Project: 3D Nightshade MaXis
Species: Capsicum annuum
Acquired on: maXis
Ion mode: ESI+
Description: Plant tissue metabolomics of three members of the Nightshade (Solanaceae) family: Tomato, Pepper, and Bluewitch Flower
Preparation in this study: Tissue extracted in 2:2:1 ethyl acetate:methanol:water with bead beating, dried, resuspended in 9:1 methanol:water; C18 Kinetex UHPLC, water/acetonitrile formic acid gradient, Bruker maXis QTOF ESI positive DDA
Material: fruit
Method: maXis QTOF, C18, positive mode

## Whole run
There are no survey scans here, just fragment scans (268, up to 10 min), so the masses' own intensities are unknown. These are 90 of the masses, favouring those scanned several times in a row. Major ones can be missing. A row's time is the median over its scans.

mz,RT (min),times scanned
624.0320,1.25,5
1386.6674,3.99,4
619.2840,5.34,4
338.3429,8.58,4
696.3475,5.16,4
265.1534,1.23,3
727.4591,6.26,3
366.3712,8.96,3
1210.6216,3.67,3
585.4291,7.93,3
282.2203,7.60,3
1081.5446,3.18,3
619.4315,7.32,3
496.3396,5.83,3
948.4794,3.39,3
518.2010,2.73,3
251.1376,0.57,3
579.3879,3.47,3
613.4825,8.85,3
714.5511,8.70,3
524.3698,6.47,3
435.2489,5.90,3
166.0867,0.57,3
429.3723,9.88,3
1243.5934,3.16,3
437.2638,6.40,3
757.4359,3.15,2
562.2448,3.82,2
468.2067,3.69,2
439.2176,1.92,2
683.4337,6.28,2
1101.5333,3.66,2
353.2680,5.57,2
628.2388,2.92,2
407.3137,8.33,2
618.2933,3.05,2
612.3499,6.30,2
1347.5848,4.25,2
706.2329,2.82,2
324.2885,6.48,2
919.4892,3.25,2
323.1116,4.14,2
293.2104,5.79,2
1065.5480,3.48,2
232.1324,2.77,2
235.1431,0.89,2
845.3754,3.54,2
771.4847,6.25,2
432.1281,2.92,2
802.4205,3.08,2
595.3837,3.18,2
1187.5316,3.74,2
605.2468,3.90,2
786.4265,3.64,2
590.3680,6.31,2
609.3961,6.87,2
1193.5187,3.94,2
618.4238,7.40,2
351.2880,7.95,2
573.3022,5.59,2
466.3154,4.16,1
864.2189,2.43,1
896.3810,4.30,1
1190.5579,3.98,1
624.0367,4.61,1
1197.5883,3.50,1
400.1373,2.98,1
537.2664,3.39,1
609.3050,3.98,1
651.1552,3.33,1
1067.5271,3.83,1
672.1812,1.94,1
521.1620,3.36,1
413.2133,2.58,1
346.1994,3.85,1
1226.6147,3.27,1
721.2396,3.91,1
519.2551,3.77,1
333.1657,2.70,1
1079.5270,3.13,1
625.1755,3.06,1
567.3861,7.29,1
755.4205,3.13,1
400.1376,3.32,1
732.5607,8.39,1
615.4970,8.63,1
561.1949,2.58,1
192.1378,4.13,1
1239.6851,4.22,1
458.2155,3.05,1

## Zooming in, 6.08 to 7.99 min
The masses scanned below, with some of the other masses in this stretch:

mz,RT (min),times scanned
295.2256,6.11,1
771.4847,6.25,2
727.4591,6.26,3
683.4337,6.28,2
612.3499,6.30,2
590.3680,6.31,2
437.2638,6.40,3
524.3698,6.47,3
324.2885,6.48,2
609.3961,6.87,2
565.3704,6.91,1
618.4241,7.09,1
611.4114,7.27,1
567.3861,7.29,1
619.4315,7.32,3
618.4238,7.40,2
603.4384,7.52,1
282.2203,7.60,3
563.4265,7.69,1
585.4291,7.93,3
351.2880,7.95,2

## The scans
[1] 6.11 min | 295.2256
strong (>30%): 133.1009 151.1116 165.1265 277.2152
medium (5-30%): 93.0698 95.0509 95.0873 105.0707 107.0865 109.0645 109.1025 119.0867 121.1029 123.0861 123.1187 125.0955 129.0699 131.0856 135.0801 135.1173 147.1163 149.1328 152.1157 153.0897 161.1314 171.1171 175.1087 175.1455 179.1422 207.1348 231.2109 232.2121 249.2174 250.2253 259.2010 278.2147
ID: Ion formula C18H31O3+; adduct and structure open. Confidence 1.00.
Peak assignments: 93.0698 C7H9+ | 105.0707 C8H9+ | 107.0865 C8H11+ | 109.0645 C7H9O+ | 125.0955 C8H13O+ | 129.0699 C10H9+ | 131.0856 C10H11+ | 133.1009 C10H13+ | 135.0801 C9H11O+ | 135.1173 C10H15+ | 147.1163 C11H15+ | 149.1328 C11H17+ | 151.1116 C10H15O+ | 165.1265 C11H17O+ | 179.1422 C12H19O+ | 231.2109 C17H27+ (CH2O2 + H2O lost) | 277.2152 C18H29O2+ (H2O lost)

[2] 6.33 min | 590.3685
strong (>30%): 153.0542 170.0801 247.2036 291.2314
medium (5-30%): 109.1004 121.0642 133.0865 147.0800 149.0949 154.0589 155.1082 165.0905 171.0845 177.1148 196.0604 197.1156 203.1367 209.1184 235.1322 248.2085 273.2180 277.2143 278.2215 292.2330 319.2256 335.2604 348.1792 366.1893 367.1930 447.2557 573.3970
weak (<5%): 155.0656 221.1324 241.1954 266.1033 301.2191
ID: Small ions: 133.0865 C6H13O3+, 109.1004 C8H13+.

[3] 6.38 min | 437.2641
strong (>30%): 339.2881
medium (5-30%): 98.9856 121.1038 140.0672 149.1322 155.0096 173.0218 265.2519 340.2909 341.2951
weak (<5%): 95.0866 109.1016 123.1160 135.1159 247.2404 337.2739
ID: C21H41O7P, [M+H]+: LPA 18:1 or an isomer (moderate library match). Double-bond position and branching are not determined.
Peak assignments: 109.1016 C8H13+ | 123.1160 C9H15+ | 135.1159 C10H15+ | 149.1322 C11H17+ | 155.0096 C3H8O5P+ | 173.0218 C3H10O6P+ | 265.2519 C18H33O+ | 339.2881 C21H39O3+ (H3PO4 lost)

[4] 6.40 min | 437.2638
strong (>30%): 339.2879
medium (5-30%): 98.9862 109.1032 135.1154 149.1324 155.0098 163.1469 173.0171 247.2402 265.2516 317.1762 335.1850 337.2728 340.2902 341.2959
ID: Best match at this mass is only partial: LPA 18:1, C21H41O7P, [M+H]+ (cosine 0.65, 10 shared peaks). Mass differences fit H3PO4 to 339.2879. Small ions: 149.1324 C11H17+.

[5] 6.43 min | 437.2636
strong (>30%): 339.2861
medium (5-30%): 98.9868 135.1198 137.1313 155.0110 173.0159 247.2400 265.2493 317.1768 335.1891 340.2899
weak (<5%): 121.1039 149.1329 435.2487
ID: Ion formula probably C21H42O7P+. This scan alone may not settle the call.

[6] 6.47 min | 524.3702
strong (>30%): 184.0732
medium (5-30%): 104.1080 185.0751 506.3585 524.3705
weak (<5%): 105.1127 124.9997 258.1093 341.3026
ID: Lipid: LPC 18:0 (C26H54NO7P, [M+H]+). Branching and the place of the chain on the backbone are not determined.
Peak assignments: 104.1080 C5H14NO+ | 124.9997 C2H6O4P+ | 184.0732 C5H15NO4P+ | 506.3585 C26H53NO6P+ (H2O lost) | 524.3705 precursor

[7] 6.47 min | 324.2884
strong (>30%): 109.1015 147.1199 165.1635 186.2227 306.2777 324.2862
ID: Ion formula C20H38NO2+; adduct and structure open. Confidence 1.00.
Peak assignments: 109.1015 C8H13+ | 165.1635 C12H21+ | 186.2227 C12H28N+ | 306.2777 C20H36NO+ (H2O lost) | 324.2862 precursor

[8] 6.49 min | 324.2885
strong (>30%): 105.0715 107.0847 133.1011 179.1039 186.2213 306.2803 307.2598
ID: Ion formula C20H38NO2+; adduct and structure open. Confidence 1.00.
Peak assignments: 107.0847 C8H11+ | 133.1011 C10H13+ | 186.2213 C12H28N+ | 306.2803 C20H36NO+ (H2O lost)

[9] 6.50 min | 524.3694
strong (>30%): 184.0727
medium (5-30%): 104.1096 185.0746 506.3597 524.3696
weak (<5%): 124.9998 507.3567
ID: Ion formula C26H55NO7P+; adduct and structure open. Confidence 1.00.
Peak assignments: 124.9998 C2H6O4P+ | 184.0727 C5H15NO4P+ | 506.3597 C26H53NO6P+ (H2O lost) | 524.3696 precursor

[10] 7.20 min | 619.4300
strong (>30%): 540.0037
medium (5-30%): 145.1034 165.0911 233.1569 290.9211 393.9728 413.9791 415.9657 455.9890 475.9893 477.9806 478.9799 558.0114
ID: Ion formula probably C40H59O5+. This scan alone may not settle the call. Some main peaks are unassigned, so the spectrum may be mixed.

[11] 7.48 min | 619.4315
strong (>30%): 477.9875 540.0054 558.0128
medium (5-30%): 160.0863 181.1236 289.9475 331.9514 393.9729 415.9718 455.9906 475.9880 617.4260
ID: Ion formula C40H59O5+; adduct and structure open. This scan alone may not settle the call. Some main peaks are unassigned, so the spectrum may be mixed.

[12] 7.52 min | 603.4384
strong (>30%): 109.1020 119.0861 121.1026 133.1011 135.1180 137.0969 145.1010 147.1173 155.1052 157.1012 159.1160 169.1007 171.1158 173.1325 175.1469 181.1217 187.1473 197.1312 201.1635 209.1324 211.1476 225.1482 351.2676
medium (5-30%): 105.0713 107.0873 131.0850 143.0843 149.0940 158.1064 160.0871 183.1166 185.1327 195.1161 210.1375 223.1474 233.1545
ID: Level 3: related to the [M+H]+ ion of Antheraxanthin, CC(C=CC=C(C)C=CC1=C(C)CC(O)CC1(C)C)=CC=CC=C(C)C=CC=C(C)C=CC12OC1(C)CC(O)CC2(C)C, with +H2O (+18.0106 Da). Ion formula C40H59O4+. The scaffold is a hypothesis.
Peak assignments: 109.1020 C8H13+ | 119.0861 C9H11+ | 131.0850 C10H11+ | 133.1011 C10H13+ | 137.0969 C9H13O+ | 145.1010 C11H13+ | 147.1173 C11H15+ | 157.1012 C12H13+ | 159.1160 C12H15+ | 169.1007 C13H13+ | 171.1158 C13H15+ | 173.1325 C13H17+ | 181.1217 C11H17O2+ | 183.1166 C14H15+ | 185.1327 C14H17+ | 187.1473 C14H19+ | 195.1161 C15H15+ | 201.1635 C15H21+ | 209.1324 C16H17+ | 211.1476 C16H19+ | 223.1474 C17H19+

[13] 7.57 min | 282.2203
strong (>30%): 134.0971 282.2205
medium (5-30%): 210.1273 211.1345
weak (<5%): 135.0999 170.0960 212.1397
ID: Tentatively N-phenyl-4-(2,4,4-trimethylpentan-2-yl)aniline, CC(C)(C)CC(C)(C)c1ccc(Nc2ccccc2)cc1 (C20H27N, [M+H]+). Confidence 0.57.
Peak assignments: 134.0971 C9H12N+ | 170.0960 C12H12N+ | 210.1273 C15H16N+ (C5H12 lost) | 211.1345 C15H17N+• | 282.2205 precursor
Possible structures for C20H27N [M+H]+ (probability): N-phenyl-4-(2,4,4-trimethylpentan-2-yl)aniline, CC(C)(C)CC(C)(C)c1ccc(Nc2ccccc2)cc1, p=57% | DBDPA, CC(C)(C)c1ccc(Nc2ccc(C(C)(C)C)cc2)cc1, p=10% | 4-(2-methylheptan-2-yl)-N-phenylaniline, CCCCCC(C)(C)c1ccc(Nc2ccccc2)cc1, p=6% | other, p=27%

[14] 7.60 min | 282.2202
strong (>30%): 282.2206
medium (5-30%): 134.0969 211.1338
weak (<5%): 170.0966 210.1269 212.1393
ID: Likely formula C20H27N ([M+H]+, ion C20H28N+). Confidence 0.99. Class: Benzene and substituted derivatives.
Peak assignments: 134.0969 C9H12N+ | 170.0966 C12H12N+ | 210.1269 C15H16N+ (C5H12 lost) | 282.2206 precursor
Possible structures for C20H27N [M+H]+ (probability): N-phenyl-4-(2,4,4-trimethylpentan-2-yl)aniline, CC(C)(C)CC(C)(C)c1ccc(Nc2ccccc2)cc1, p=32% | DBDPA, CC(C)(C)c1ccc(Nc2ccc(C(C)(C)C)cc2)cc1, p=4% | other, p=64%

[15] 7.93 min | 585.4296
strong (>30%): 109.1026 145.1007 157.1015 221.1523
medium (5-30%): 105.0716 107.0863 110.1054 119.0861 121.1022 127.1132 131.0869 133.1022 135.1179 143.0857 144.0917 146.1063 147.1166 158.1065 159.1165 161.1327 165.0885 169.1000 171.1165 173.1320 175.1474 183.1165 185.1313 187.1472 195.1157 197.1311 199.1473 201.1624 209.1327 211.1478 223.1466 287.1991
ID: Ion formula C40H57O3+; adduct and structure open. Confidence 1.00.
Peak assignments: 107.0863 C8H11+ | 119.0861 C9H11+ | 121.1022 C9H13+ | 133.1022 C10H13+ | 143.0857 C11H11+ | 145.1007 C11H13+ | 147.1166 C11H15+ | 157.1015 C12H13+ | 159.1165 C12H15+ | 161.1327 C12H17+ | 171.1165 C13H15+ | 173.1320 C13H17+ | 175.1474 C13H19+ | 183.1165 C14H15+ | 187.1472 C14H19+ | 195.1157 C15H15+ | 199.1473 C15H19+ | 209.1327 C16H17+ | 211.1478 C16H19+ | 221.1523 C14H21O2+ | 287.1991 C19H27O2+

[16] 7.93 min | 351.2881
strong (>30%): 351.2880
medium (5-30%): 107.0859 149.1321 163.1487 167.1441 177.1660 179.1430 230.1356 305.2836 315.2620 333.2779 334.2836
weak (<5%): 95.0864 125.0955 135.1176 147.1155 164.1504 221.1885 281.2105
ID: Ion formula C22H39O3+; adduct and structure open. Confidence 0.95.
Peak assignments: 95.0864 C7H11+ | 107.0859 C8H11+ | 125.0955 C8H13O+ | 135.1176 C10H15+ | 149.1321 C11H17+ | 163.1487 C12H19+ | 167.1441 C11H19O+ | 179.1430 C12H19O+ | 281.2105 C17H29O3+ (C5H10 lost) | 305.2836 C21H37O+ (CH2O2 lost) | 333.2779 C22H37O2+ (H2O lost) | 351.2880 precursor

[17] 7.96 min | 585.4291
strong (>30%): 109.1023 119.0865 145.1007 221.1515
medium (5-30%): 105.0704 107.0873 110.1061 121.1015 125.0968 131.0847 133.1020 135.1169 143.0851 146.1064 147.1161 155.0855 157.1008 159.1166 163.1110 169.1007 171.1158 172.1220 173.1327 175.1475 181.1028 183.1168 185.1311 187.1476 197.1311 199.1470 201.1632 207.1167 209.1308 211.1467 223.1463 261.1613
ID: Ion formula C40H57O3+; adduct and structure open. Confidence 1.00.
Peak assignments: 105.0704 C8H9+ | 119.0865 C9H11+ | 121.1015 C9H13+ | 125.0968 C8H13O+ | 131.0847 C10H11+ | 133.1020 C10H13+ | 135.1169 C10H15+ | 143.0851 C11H11+ | 145.1007 C11H13+ | 147.1161 C11H15+ | 155.0855 C12H11+ | 157.1008 C12H13+ | 159.1166 C12H15+ | 163.1110 C11H15O+ | 169.1007 C13H13+ | 171.1158 C13H15+ | 173.1327 C13H17+ | 175.1475 C13H19+ | 183.1168 C14H15+ | 187.1476 C14H19+ | 199.1470 C15H19+ | 201.1632 C15H21+ | 207.1167 C16H15+

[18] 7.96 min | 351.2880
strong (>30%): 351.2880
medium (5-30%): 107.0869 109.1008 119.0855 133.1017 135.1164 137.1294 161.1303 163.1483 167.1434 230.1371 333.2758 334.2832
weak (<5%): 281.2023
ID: Ion formula C22H39O3+; adduct and structure open. This scan alone may not settle the call.

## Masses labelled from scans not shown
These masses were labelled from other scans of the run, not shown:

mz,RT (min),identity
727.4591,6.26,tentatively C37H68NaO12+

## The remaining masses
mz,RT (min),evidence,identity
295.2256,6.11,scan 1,C18H31O3+
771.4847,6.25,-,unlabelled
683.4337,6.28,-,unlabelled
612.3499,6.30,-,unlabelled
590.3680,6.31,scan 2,unlabelled
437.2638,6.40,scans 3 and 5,"tentatively LPA 18:1 or an isomer, C21H41O7P [M+H]+"
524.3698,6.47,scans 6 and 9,"LPC 18:0, C26H54NO7P [M+H]+"
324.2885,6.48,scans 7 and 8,C20H38NO2+
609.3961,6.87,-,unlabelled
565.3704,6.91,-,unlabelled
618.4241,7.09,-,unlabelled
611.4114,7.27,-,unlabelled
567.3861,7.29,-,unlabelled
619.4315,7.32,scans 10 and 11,tentatively C40H59O5+ (the spectrum may be mixed)
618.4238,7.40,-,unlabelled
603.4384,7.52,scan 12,C40H59O4+
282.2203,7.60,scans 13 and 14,"tentatively N-phenyl-4-(2,4,4-trimethylpentan-2-yl)aniline, C20H27N [M+H]+, usually a lab contaminant"
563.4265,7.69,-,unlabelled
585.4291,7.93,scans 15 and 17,C40H57O3+
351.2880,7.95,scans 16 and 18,C22H39O3+